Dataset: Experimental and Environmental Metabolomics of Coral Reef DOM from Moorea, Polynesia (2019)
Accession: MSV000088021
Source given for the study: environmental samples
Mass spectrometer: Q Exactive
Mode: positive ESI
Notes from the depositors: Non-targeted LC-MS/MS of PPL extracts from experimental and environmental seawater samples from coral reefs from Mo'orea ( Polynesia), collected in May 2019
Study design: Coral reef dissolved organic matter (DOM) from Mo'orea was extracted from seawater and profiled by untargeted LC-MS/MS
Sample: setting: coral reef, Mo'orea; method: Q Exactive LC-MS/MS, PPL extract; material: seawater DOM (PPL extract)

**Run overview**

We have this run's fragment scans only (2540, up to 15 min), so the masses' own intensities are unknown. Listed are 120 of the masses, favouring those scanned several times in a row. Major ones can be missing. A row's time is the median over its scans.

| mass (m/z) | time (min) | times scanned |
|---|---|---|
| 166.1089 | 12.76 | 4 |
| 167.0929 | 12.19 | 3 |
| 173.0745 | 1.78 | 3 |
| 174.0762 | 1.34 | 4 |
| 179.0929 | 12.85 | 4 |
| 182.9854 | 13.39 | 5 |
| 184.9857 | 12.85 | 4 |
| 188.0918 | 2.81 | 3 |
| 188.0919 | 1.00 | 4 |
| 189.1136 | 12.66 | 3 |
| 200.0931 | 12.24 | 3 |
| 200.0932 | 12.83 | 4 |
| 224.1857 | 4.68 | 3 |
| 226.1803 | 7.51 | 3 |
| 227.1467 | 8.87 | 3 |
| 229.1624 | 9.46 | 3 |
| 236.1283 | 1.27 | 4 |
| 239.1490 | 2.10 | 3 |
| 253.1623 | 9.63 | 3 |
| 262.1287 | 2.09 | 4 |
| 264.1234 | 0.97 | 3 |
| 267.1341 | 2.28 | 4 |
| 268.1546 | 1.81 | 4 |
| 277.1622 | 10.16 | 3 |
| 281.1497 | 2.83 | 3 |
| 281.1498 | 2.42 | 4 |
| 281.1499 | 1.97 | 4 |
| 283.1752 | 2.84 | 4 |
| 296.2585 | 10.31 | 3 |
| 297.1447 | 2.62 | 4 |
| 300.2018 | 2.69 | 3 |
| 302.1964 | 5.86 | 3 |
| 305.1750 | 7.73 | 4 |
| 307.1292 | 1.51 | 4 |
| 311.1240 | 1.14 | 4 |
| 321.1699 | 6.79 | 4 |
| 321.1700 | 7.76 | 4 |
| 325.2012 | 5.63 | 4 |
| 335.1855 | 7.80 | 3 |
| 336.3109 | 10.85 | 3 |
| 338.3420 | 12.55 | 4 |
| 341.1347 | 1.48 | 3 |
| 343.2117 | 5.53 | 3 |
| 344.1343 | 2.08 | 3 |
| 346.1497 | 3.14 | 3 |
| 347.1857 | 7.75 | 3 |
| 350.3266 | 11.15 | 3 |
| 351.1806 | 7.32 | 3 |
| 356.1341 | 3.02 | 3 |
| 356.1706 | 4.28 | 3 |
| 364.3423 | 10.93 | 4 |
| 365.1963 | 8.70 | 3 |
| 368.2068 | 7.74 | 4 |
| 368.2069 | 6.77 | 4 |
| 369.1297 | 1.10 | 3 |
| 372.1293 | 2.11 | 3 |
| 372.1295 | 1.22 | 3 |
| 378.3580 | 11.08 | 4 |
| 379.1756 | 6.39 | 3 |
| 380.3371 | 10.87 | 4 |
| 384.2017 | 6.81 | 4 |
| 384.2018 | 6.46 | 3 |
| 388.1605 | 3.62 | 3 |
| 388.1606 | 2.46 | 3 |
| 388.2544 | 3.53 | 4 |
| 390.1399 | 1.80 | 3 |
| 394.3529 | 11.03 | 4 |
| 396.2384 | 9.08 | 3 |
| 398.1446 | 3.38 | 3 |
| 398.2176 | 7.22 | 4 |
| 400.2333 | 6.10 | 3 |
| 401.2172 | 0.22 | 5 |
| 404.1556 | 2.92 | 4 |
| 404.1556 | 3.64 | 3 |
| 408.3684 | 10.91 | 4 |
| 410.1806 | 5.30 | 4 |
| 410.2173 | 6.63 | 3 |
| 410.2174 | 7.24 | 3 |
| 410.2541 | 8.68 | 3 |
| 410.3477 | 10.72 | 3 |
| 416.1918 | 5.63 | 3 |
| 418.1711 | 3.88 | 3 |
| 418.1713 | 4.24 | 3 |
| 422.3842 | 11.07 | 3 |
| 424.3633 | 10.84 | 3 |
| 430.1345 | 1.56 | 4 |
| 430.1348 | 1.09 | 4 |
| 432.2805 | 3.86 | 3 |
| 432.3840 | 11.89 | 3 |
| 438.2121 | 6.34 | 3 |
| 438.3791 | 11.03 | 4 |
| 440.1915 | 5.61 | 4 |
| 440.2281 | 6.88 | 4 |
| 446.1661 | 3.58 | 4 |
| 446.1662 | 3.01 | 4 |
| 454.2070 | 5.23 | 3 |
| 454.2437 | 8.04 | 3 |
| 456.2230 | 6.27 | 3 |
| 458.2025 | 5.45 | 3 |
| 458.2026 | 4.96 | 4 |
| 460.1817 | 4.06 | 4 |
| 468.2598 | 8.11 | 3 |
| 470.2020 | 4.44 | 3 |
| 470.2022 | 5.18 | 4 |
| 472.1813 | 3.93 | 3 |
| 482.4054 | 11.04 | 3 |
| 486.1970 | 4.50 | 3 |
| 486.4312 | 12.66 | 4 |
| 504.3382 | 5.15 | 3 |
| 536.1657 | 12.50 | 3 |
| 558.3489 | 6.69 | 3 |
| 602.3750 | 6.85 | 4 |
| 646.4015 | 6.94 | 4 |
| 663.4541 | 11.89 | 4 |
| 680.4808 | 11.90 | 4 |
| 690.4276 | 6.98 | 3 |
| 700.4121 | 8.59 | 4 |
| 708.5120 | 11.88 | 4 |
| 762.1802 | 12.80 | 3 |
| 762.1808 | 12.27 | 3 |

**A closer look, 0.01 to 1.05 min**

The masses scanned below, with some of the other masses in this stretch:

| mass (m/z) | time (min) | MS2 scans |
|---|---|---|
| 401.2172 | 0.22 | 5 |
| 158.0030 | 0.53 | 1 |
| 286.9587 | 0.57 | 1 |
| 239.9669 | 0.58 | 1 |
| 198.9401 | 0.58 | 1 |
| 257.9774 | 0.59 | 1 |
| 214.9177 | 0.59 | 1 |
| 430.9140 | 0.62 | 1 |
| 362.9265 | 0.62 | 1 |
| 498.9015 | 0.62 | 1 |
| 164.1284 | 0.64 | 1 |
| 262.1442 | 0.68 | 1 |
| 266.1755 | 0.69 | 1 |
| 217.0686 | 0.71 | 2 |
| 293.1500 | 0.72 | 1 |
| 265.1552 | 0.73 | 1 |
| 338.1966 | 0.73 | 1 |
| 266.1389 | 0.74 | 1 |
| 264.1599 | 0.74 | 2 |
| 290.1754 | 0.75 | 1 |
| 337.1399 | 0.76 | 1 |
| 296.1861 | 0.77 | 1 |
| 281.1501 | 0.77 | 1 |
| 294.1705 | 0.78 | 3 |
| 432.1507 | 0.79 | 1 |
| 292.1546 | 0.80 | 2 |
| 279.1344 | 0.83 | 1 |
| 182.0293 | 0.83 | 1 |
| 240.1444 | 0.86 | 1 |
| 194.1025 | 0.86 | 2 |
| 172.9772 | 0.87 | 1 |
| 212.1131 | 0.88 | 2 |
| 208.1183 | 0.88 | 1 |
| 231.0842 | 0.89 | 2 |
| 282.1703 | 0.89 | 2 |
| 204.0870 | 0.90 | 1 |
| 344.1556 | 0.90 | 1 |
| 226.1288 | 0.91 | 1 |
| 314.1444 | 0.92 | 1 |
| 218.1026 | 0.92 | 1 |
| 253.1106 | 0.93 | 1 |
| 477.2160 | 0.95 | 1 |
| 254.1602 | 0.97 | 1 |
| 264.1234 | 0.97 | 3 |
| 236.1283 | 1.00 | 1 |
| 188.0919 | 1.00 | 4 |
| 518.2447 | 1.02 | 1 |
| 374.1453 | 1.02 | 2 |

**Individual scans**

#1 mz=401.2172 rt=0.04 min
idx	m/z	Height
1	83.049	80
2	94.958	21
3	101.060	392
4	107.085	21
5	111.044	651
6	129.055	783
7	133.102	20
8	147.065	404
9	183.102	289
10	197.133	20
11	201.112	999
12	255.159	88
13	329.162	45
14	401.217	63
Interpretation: Ion formula C20H33O8+; adduct and structure open.
Peaks:
83.049 = C5H7O+
101.060 = C5H9O2+
111.044 = C6H7O2+
129.055 = C6H9O3+
147.065 = C6H11O4+
183.102 = C10H15O3+
201.112 = C10H17O4+
255.159 = C14H23O4+ loss of C6H10O4
401.217 = C20H33O8+ (precursor)

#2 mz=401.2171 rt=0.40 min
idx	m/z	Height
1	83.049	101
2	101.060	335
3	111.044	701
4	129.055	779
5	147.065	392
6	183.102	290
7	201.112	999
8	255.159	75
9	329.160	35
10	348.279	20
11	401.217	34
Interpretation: Ion formula C20H33O8+; adduct and structure open. Class: Carboxylic acids and derivatives.
Peaks:
83.049 = C5H7O+
101.060 = C5H9O2+
111.044 = C6H7O2+
129.055 = C6H9O3+
147.065 = C6H11O4+
183.102 = C10H15O3+
201.112 = C10H17O4+
255.159 = C14H23O4+ loss of C6H10O4
401.217 = C20H33O8+ (precursor)

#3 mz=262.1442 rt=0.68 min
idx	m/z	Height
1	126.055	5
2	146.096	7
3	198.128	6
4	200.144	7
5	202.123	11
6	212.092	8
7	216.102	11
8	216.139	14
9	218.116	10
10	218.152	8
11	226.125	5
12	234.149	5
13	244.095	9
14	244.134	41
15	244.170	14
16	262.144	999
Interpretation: Ion formula C15H20NO3+; adduct and structure open.
Peaks:
126.055 = C6H8NO2+ loss of C9H12O
146.096 = C10H12N+ loss of C5H8O3
198.128 = C14H16N+ loss of CH2O2 + H2O
200.144 = C14H18N+ loss of CH2O3
202.123 = C13H16NO+ loss of C2H4O2
216.102 = C13H14NO2+ loss of C2H6O
216.139 = C14H18NO+ loss of CH2O2
234.149 = C14H20NO2+ loss of CO
244.134 = C15H18NO2+ loss of H2O
262.144 = C15H20NO3+ (precursor)

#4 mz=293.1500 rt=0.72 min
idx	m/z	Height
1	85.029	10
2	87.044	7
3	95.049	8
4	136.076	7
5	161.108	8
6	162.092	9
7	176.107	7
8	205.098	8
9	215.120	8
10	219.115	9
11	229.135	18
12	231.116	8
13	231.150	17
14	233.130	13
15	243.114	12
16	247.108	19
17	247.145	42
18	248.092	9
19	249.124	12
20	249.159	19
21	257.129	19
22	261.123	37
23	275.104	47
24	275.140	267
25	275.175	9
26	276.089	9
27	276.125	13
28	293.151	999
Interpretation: Ion formula C15H21N2O4+; adduct and structure open.
Peaks:
231.150 = C14H19N2O+ loss of CH2O3
243.114 = C14H15N2O2+
247.108 = C13H15N2O3+ loss of C2H6O
247.145 = C14H19N2O2+ loss of CH2O2
249.124 = C13H17N2O3+ loss of C2H4O
249.159 = C14H21N2O2+ loss of CO2
257.129 = C15H17N2O2+ loss of 2 H2O
261.123 = C14H17N2O3+ loss of CH4O
275.140 = C15H19N2O3+ loss of H2O
293.151 = C15H21N2O4+ (precursor)

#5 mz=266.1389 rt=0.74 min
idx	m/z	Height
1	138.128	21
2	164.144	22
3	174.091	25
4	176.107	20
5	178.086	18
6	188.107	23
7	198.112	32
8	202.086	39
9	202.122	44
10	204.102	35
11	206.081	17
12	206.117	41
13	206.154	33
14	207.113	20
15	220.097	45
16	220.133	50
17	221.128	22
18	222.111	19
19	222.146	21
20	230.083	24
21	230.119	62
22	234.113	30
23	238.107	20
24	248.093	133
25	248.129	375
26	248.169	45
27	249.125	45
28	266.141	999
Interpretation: Ion formula C14H20NO4+; adduct and structure open.
Peaks:
138.128 = C9H16N+ loss of C5H4O4
164.144 = C11H18N+ loss of C3H2O4
174.091 = C11H12NO+ loss of C3H8O3
176.107 = C11H14NO+ loss of C3H6O3
178.086 = C10H12NO2+ loss of C4H8O2
188.107 = C12H14NO+ loss of C2H6O3
198.112 = C10H16NO3+ loss of C4H4O
202.086 = C12H12NO2+
202.122 = C13H16NO+ loss of CH2O2 + H2O
204.102 = C12H14NO2+ loss of C2H6O2
206.081 = C11H12NO3+ loss of C3H8O
206.117 = C12H16NO2+ loss of C2H4O2
220.097 = C12H14NO3+ loss of C2H6O
220.133 = C13H18NO2+ loss of CH2O2
234.113 = C13H16NO3+ loss of CH4O
238.107 = C12H16NO4+ loss of C2H4
248.129 = C14H18NO3+ loss of H2O
266.141 = C14H20NO4+ (precursor)

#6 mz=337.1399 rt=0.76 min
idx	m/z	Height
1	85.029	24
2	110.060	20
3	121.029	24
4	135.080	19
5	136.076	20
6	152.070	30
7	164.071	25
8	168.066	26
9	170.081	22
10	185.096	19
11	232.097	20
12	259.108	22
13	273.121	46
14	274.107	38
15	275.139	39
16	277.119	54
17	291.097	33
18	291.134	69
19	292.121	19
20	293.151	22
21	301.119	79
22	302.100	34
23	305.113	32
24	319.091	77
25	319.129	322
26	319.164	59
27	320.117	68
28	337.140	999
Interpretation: C16H21N2O6+; most likely C16H20N2O6 as [M+H]+. No structure assigned.
Peaks:
85.029 = C4H5O2+
110.060 = C6H8NO+
121.029 = C7H5O2+
135.080 = C9H11O+
136.076 = C8H10NO+
152.070 = C8H10NO2+ loss of C8H11NO4
164.071 = C9H10NO2+ loss of C7H11NO4
168.066 = C8H10NO3+ loss of C8H11NO3
170.081 = C8H12NO3+ loss of C8H9NO3
185.096 = C13H13O+ loss of C3H8N2O5
232.097 = C13H14NO3+ loss of C3H7NO3
259.108 = C14H15N2O3+ loss of C2H6O3
273.121 = C12H19NO6+•
274.107 = C15H16NO4+ loss of CH5NO2
275.139 = C15H19N2O3+ loss of CH2O3
277.119 = C14H17N2O4+ loss of C2H4O2
291.097 = C14H15N2O5+ loss of C2H6O
291.134 = C15H19N2O4+ loss of CH2O2
301.119 = C16H17N2O4+ loss of 2 H2O
305.113 = C15H17N2O5+ loss of CH4O
319.129 = C16H19N2O5+ loss of H2O
337.140 = C16H21N2O6+ (precursor)

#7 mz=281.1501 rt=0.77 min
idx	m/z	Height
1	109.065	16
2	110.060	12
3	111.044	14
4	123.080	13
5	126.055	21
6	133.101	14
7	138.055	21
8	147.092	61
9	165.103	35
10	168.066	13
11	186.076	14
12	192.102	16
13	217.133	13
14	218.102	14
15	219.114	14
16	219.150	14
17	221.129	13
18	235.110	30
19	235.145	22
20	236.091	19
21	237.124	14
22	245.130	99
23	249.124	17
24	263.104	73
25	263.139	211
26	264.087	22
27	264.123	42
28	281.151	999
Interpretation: Ion formula C14H21N2O4+; adduct and structure open.
Peaks:
109.065 = C7H9O+ loss of C7H12N2O3
110.060 = C6H8NO+ loss of C8H13NO3
111.044 = C6H7O2+ loss of C8H14N2O2
123.080 = C8H11O+ loss of C6H10N2O3
126.055 = C6H8NO2+ loss of C8H13NO2
133.101 = C10H13+ loss of C4H8N2O4
138.055 = C7H8NO2+ loss of C7H13NO2
147.092 = C9H11N2+ loss of C5H10O4
165.103 = C9H13N2O+ loss of C5H8O3
168.066 = C8H10NO3+ loss of C6H11NO
186.076 = C8H12NO4+ loss of C6H9N
192.102 = C11H14NO2+ loss of C3H7NO2
217.133 = C13H17N2O+ loss of CH2O2 + H2O
219.114 = C12H15N2O2+ loss of C2H6O2
219.150 = C13H19N2O+ loss of CH2O3
221.129 = C12H17N2O2+ loss of C2H4O2
235.145 = C13H19N2O2+ loss of CH2O2
236.091 = C12H14NO4+ loss of C2H7N
237.124 = C12H17N2O3+ loss of C2H4O
245.130 = C14H17N2O2+ loss of 2 H2O
249.124 = C13H17N2O3+ loss of CH4O
263.139 = C14H19N2O3+ loss of H2O
264.123 = C14H18NO4+ loss of NH3
281.151 = C14H21N2O4+ (precursor)

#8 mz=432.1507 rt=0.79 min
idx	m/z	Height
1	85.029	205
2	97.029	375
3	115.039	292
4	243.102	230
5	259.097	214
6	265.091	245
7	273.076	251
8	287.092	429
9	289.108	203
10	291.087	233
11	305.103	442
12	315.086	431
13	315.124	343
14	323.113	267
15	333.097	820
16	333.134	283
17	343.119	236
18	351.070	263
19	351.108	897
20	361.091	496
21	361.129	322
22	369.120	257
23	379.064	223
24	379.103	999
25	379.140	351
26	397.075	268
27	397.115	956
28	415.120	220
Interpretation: C18H26NO11+; most likely C18H22O11 as [M+NH4]+. No structure assigned.
Peaks:
85.029 = C4H5O2+
97.029 = C5H5O2+
115.039 = C5H7O3+
243.102 = C15H15O3+
259.097 = C15H15O4+
265.091 = C10H17O8+ loss of C8H9NO3
273.076 = C15H13O5+
287.092 = C16H15O5+
289.108 = C16H17O5+
291.087 = C15H15O6+
305.103 = C16H17O6+
315.086 = C17H15O6+
323.113 = C16H19O7+ loss of C2H7NO4
333.097 = C17H17O7+
351.108 = C17H19O8+
361.091 = C18H17O8+
379.103 = C18H19O9+ loss of 2 H2O + NH3

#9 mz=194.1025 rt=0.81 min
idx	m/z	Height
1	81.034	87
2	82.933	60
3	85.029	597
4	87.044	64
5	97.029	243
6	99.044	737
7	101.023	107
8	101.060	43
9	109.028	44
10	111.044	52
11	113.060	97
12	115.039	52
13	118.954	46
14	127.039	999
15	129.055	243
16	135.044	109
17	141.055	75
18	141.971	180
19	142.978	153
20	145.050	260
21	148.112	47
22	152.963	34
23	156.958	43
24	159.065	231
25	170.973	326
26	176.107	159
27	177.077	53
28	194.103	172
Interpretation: C7H16NO5+; most likely C7H12O5 as [M+NH4]+. No structure assigned.
Peaks:
81.034 = C5H5O+
85.029 = C4H5O2+
87.044 = C4H7O2+ loss of C3H9NO3
97.029 = C5H5O2+
99.044 = C5H7O2+
101.023 = C4H5O3+
101.060 = C5H9O2+ loss of C2H7NO3
109.028 = C6H5O2+
111.044 = C6H7O2+
113.060 = C6H9O2+
115.039 = C5H7O3+
127.039 = C6H7O3+
129.055 = C6H9O3+
141.055 = C7H9O3+ loss of 2 H2O + NH3
145.050 = C6H9O4+
159.065 = C7H11O4+ loss of H2O + NH3
177.077 = C7H13O5+ loss of NH3
194.103 = C7H16NO5+ (precursor)

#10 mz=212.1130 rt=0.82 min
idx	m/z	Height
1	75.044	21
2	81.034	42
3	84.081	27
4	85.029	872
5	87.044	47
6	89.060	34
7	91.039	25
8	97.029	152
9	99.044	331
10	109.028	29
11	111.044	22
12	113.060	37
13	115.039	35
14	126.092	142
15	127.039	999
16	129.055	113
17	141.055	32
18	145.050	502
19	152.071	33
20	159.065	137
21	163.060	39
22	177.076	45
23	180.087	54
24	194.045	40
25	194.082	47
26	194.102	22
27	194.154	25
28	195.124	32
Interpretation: C7H18NO6+; most likely C7H14O6 as [M+NH4]+. No structure assigned.
Peaks:
81.034 = C5H5O+
85.029 = C4H5O2+
87.044 = C4H7O2+
97.029 = C5H5O2+
99.044 = C5H7O2+
127.039 = C6H7O3+
129.055 = C6H9O3+
145.050 = C6H9O4+
159.065 = C7H11O4+ loss of 2 H2O + NH3
177.076 = C7H13O5+ loss of H2O + NH3
180.087 = C6H14NO5+ loss of CH4O

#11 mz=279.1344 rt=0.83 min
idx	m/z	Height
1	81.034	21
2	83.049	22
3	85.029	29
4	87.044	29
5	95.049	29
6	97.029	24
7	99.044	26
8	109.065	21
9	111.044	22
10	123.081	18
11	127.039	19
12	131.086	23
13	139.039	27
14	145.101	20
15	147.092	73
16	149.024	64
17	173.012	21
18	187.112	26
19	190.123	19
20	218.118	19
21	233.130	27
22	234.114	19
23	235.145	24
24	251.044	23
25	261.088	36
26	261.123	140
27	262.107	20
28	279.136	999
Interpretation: Ion formula probably C14H19N2O4+.
Peaks:
81.034 = C5H5O+ loss of C9H14N2O3
83.049 = C5H7O+ loss of C9H12N2O3
85.029 = C4H5O2+ loss of C10H14N2O2
87.044 = C4H7O2+ loss of C10H12N2O2
95.049 = C6H7O+ loss of C8H12N2O3
97.029 = C5H5O2+ loss of C9H14N2O2
99.044 = C5H7O2+ loss of C9H12N2O2
109.065 = C7H9O+ loss of C7H10N2O3
111.044 = C6H7O2+ loss of C8H12N2O2
123.081 = C8H11O+ loss of C6H8N2O3
127.039 = C6H7O3+ loss of C8H12N2O
131.086 = C10H11+ loss of C4H8N2O4
139.039 = C7H7O3+ loss of C7H12N2O
145.101 = C11H13+ loss of C3H6N2O4
147.092 = C9H11N2+ loss of C5H8O4
149.024 = C8H5O3+ loss of C6H14N2O
187.112 = C13H15O+ loss of CH4N2O3
190.123 = C12H16NO+ loss of C2H3NO3
218.118 = C13H16NO2+ loss of CH3NO2
233.130 = C13H17N2O2+ loss of CH2O2
235.145 = C13H19N2O2+ loss of CO2
261.123 = C14H17N2O3+ loss of H2O
262.107 = C14H16NO4+ loss of NH3
279.136 = C14H19N2O4+ (precursor)

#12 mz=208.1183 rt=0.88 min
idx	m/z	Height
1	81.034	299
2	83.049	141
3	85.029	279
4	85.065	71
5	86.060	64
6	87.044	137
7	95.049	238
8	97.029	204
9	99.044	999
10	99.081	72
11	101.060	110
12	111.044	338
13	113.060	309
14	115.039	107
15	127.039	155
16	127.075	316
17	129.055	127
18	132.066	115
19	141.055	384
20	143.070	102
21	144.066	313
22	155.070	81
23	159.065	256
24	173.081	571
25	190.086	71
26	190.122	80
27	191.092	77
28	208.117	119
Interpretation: Ion formula C8H18NO5+; adduct and structure open.
Peaks:
81.034 = C5H5O+
83.049 = C5H7O+
85.029 = C4H5O2+
85.065 = C5H9O+ loss of C3H9NO4
87.044 = C4H7O2+ loss of C4H11NO3
95.049 = C6H7O+
97.029 = C5H5O2+
99.044 = C5H7O2+
99.081 = C6H11O+ loss of C2H7NO4
101.060 = C5H9O2+ loss of C3H9NO3
111.044 = C6H7O2+
113.060 = C6H9O2+
115.039 = C5H7O3+
127.039 = C6H7O3+
127.075 = C7H11O2+
129.055 = C6H9O3+
141.055 = C7H9O3+
143.070 = C7H11O3+
155.070 = C8H11O3+ loss of 2 H2O + NH3
159.065 = C7H11O4+
173.081 = C8H13O4+ loss of H2O + NH3
191.092 = C8H15O5+ loss of NH3
208.117 = C8H18NO5+ (precursor)

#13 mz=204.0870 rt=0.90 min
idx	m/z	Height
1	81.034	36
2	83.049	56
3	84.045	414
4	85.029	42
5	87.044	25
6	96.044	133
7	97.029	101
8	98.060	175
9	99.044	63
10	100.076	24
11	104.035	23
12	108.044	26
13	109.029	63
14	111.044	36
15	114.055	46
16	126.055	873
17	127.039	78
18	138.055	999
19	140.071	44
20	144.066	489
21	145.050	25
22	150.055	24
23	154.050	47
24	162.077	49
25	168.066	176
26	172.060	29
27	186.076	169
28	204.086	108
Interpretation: Ion formula C8H14NO5+; adduct and structure open.
Peaks:
83.049 = C5H7O+ loss of C3H7NO4
84.045 = C4H6NO+ loss of C4H8O4
85.029 = C4H5O2+ loss of C4H9NO3
96.044 = C5H6NO+ loss of C3H8O4
97.029 = C5H5O2+ loss of C3H9NO3
98.060 = C5H8NO+ loss of C3H6O4
99.044 = C5H7O2+ loss of C3H7NO3
109.029 = C6H5O2+
114.055 = C5H8NO2+ loss of C3H6O3
126.055 = C6H8NO2+ loss of C2H6O3
127.039 = C6H7O3+ loss of C2H7NO2
138.055 = C7H8NO2+
140.071 = C7H10NO2+ loss of CH2O2 + H2O
144.066 = C6H10NO3+ loss of C2H4O2
154.050 = C7H8NO3+
162.077 = C6H12NO4+ loss of C2H2O
168.066 = C8H10NO3+ loss of 2 H2O
186.076 = C8H12NO4+ loss of H2O
204.086 = C8H14NO5+ (precursor)

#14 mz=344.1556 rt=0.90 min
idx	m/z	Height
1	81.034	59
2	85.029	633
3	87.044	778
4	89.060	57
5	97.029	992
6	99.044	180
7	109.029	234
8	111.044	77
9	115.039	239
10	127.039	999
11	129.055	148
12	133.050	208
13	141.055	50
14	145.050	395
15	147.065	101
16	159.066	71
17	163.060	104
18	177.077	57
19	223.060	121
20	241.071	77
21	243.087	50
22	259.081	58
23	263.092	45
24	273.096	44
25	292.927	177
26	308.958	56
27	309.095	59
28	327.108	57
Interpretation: C12H26NO10+; most likely C12H22O10 as [M+NH4]+. No structure assigned. Class: Organooxygen compounds.
Peaks:
81.034 = C5H5O+
85.029 = C4H5O2+
87.044 = C4H7O2+
89.060 = C4H9O2+
97.029 = C5H5O2+
99.044 = C5H7O2+
109.029 = C6H5O2+
111.044 = C6H7O2+
115.039 = C5H7O3+
127.039 = C6H7O3+
129.055 = C6H9O3+
133.050 = C5H9O4+
141.055 = C7H9O3+
145.050 = C6H9O4+
147.065 = C6H11O4+ loss of C6H15NO6
159.066 = C7H11O4+
163.060 = C6H11O5+ loss of C6H15NO5
177.077 = C7H13O5+ loss of C5H13NO5
241.071 = C11H13O6+
243.087 = C11H15O6+
259.081 = C11H15O7+

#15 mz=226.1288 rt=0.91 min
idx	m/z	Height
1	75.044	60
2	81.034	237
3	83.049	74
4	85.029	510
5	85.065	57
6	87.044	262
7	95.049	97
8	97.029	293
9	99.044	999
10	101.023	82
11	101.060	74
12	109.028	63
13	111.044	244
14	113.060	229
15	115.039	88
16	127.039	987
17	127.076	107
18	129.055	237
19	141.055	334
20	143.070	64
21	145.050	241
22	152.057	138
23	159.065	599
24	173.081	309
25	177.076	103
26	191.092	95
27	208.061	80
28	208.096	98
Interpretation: C8H20NO6+; most likely C8H16O6 as [M+NH4]+. No structure assigned. Class: Organooxygen compounds.
Peaks:
75.044 = C3H7O2+ loss of C5H13NO4
81.034 = C5H5O+
83.049 = C5H7O+
85.029 = C4H5O2+
85.065 = C5H9O+
87.044 = C4H7O2+
95.049 = C6H7O+
97.029 = C5H5O2+
99.044 = C5H7O2+
101.023 = C4H5O3+
101.060 = C5H9O2+
109.028 = C6H5O2+
111.044 = C6H7O2+
113.060 = C6H9O2+
115.039 = C5H7O3+
127.039 = C6H7O3+
127.076 = C7H11O2+
129.055 = C6H9O3+
141.055 = C7H9O3+
143.070 = C7H11O3+
145.050 = C6H9O4+
159.065 = C7H11O4+
173.081 = C8H13O4+ loss of 2 H2O + NH3
177.076 = C7H13O5+
191.092 = C8H15O5+ loss of H2O + NH3

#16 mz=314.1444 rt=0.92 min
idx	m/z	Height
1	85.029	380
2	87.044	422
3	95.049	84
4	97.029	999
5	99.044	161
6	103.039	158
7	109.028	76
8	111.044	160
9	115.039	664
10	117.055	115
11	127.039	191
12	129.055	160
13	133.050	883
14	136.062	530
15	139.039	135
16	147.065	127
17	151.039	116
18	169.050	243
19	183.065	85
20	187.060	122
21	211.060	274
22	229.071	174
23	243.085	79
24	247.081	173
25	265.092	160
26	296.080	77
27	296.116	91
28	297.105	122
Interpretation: C11H24NO9+; most likely C11H20O9 as [M+NH4]+. No structure assigned. Class: Organooxygen compounds.
Peaks:
85.029 = C4H5O2+
87.044 = C4H7O2+
95.049 = C6H7O+
97.029 = C5H5O2+
99.044 = C5H7O2+
103.039 = C4H7O3+
109.028 = C6H5O2+
111.044 = C6H7O2+
115.039 = C5H7O3+
117.055 = C5H9O3+ loss of C6H15NO6
127.039 = C6H7O3+
129.055 = C6H9O3+
133.050 = C5H9O4+ loss of C6H15NO5
139.039 = C7H7O3+
147.065 = C6H11O4+ loss of C5H13NO5
151.039 = C8H7O3+
169.050 = C8H9O4+
183.065 = C9H11O4+
187.060 = C8H11O5+
211.060 = C10H11O5+
229.071 = C10H13O6+
247.081 = C10H15O7+
265.092 = C10H17O8+

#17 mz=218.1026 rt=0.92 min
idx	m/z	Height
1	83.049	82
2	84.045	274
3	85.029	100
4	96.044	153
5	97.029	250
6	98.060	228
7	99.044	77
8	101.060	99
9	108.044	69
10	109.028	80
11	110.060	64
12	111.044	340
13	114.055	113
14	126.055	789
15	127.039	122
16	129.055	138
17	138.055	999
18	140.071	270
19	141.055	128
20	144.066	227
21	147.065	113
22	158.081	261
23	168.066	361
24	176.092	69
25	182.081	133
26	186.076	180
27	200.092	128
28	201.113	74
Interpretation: Ion formula C9H16NO5+; adduct and structure open.
Peaks:
83.049 = C5H7O+ loss of C4H9NO4
84.045 = C4H6NO+ loss of C5H10O4
85.029 = C4H5O2+ loss of C5H11NO3
96.044 = C5H6NO+ loss of C4H10O4
97.029 = C5H5O2+ loss of C4H11NO3
98.060 = C5H8NO+ loss of C4H8O4
99.044 = C5H7O2+ loss of C4H9NO3
101.060 = C5H9O2+ loss of C4H7NO3
108.044 = C6H6NO+
109.028 = C6H5O2+
110.060 = C6H8NO+ loss of C3H8O4
111.044 = C6H7O2+ loss of C3H9NO3
114.055 = C5H8NO2+ loss of C4H8O3
126.055 = C6H8NO2+ loss of C3H8O3
127.039 = C6H7O3+ loss of C3H9NO2
129.055 = C6H9O3+ loss of C3H7NO2
138.055 = C7H8NO2+
140.071 = C7H10NO2+ loss of C2H6O3
141.055 = C7H9O3+ loss of C2H7NO2
144.066 = C6H10NO3+ loss of C3H6O2
147.065 = C6H11O4+ loss of C3H5NO
158.081 = C7H12NO3+ loss of C2H4O2
168.066 = C8H10NO3+
176.092 = C7H14NO4+ loss of C2H2O
182.081 = C9H12NO3+ loss of 2 H2O
186.076 = C8H12NO4+ loss of CH4O
200.092 = C9H14NO4+ loss of H2O

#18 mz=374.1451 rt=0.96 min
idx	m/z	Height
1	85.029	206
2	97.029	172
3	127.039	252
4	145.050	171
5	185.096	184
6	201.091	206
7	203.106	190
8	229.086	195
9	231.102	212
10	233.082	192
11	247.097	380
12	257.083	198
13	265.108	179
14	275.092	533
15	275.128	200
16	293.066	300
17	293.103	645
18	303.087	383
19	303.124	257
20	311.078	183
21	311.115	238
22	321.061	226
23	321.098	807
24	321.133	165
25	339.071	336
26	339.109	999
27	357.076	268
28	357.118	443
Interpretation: C16H24NO9+; most likely C16H20O9 as [M+NH4]+. No structure assigned.
Peaks:
85.029 = C4H5O2+
97.029 = C5H5O2+
127.039 = C6H7O3+
145.050 = C6H9O4+
185.096 = C13H13O+
201.091 = C13H13O2+
203.106 = C13H15O2+ loss of C3H9NO7
229.086 = C14H13O3+
231.102 = C14H15O3+
233.082 = C13H13O4+
247.097 = C14H15O4+
265.108 = C14H17O5+ loss of C2H7NO4
275.092 = C15H15O5+
293.066 = C14H13O7+
293.103 = C15H17O6+
303.087 = C16H15O6+
321.098 = C16H17O7+ loss of 2 H2O + NH3
339.109 = C16H19O8+ loss of H2O + NH3
357.118 = C16H21O9+ loss of NH3

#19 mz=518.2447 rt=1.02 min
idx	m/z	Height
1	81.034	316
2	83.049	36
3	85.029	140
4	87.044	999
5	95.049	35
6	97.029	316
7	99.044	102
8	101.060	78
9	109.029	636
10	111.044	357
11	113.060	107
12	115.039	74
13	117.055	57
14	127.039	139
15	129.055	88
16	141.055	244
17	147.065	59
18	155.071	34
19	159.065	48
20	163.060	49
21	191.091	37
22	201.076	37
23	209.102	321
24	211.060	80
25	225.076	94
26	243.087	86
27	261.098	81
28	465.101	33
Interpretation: C20H40NO14+; most likely C20H36O14 as [M+NH4]+. No structure assigned. Class: Organooxygen compounds.
Peaks:
81.034 = C5H5O+
85.029 = C4H5O2+
87.044 = C4H7O2+
97.029 = C5H5O2+
99.044 = C5H7O2+
101.060 = C5H9O2+
109.029 = C6H5O2+
111.044 = C6H7O2+
113.060 = C6H9O2+
115.039 = C5H7O3+
117.055 = C5H9O3+
127.039 = C6H7O3+
129.055 = C6H9O3+
141.055 = C7H9O3+
147.065 = C6H11O4+
159.065 = C7H11O4+
163.060 = C6H11O5+
209.102 = C8H17O6+
211.060 = C10H11O5+
225.076 = C11H13O5+
243.087 = C11H15O6+
261.098 = C11H17O7+

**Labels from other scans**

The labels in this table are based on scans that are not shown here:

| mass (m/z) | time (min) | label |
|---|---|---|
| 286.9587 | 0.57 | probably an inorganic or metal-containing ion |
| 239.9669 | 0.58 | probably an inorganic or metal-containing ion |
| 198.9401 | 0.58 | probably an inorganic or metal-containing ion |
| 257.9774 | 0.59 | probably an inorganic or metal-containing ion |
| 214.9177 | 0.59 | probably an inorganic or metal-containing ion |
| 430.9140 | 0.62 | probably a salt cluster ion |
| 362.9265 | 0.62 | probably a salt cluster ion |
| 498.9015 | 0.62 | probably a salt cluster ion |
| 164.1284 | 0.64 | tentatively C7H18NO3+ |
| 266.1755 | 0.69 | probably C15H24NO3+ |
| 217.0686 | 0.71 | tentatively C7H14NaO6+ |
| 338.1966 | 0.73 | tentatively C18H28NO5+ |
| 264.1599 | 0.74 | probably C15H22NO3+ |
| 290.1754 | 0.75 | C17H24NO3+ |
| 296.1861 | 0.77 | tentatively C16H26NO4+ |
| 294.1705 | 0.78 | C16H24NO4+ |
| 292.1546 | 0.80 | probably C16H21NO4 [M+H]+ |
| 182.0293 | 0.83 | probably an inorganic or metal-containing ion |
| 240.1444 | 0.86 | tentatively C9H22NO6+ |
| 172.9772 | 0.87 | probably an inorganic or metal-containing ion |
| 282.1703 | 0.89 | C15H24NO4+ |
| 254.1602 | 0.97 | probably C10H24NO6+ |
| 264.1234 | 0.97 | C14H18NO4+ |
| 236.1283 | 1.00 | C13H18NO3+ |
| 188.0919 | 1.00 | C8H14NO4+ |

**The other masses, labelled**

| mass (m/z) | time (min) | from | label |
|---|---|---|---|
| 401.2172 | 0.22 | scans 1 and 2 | C20H33O8+ |
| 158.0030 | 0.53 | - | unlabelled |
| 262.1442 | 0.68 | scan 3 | C15H20NO3+ |
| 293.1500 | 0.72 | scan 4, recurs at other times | C15H21N2O4+ (perhaps background, or a peak's tail) |
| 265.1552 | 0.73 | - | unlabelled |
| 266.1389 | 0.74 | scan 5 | C14H20NO4+ |
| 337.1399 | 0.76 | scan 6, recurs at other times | probably C16H20N2O6 [M+H]+ (perhaps background, or a peak's tail) |
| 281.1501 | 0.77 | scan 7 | C14H21N2O4+ |
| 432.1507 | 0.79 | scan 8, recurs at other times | probably C18H22O11 [M+NH4]+ (perhaps background, or a peak's tail) |
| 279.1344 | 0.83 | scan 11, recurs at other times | tentatively C14H19N2O4+ (perhaps background, or a peak's tail) |
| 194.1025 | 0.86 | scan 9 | probably C7H12O5 [M+NH4]+ |
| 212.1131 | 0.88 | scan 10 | probably C7H14O6 [M+NH4]+ |
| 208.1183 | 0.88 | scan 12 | C8H18NO5+ |
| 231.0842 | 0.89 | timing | probably [M+Na]+ of the molecule that gives 226.1288 (C8H16O6) |
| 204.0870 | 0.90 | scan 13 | C8H14NO5+ |
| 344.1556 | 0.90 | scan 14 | probably C12H22O10 [M+NH4]+ |
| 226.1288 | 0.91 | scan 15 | probably C8H16O6 [M+NH4]+ |
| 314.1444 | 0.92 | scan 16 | probably C11H20O9 [M+NH4]+ |
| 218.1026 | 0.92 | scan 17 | C9H16NO5+ |
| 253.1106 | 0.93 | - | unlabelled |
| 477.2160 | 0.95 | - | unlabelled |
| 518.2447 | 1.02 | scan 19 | probably C20H36O14 [M+NH4]+ |
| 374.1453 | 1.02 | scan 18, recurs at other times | probably C16H20O9 [M+NH4]+ (perhaps background, or a peak's tail) |

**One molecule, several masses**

- At 0.91 min, 2 masses probably come from one molecule, C8H16O6: 226.1288 [M+NH4]+ and 231.0842 [M+Na]+.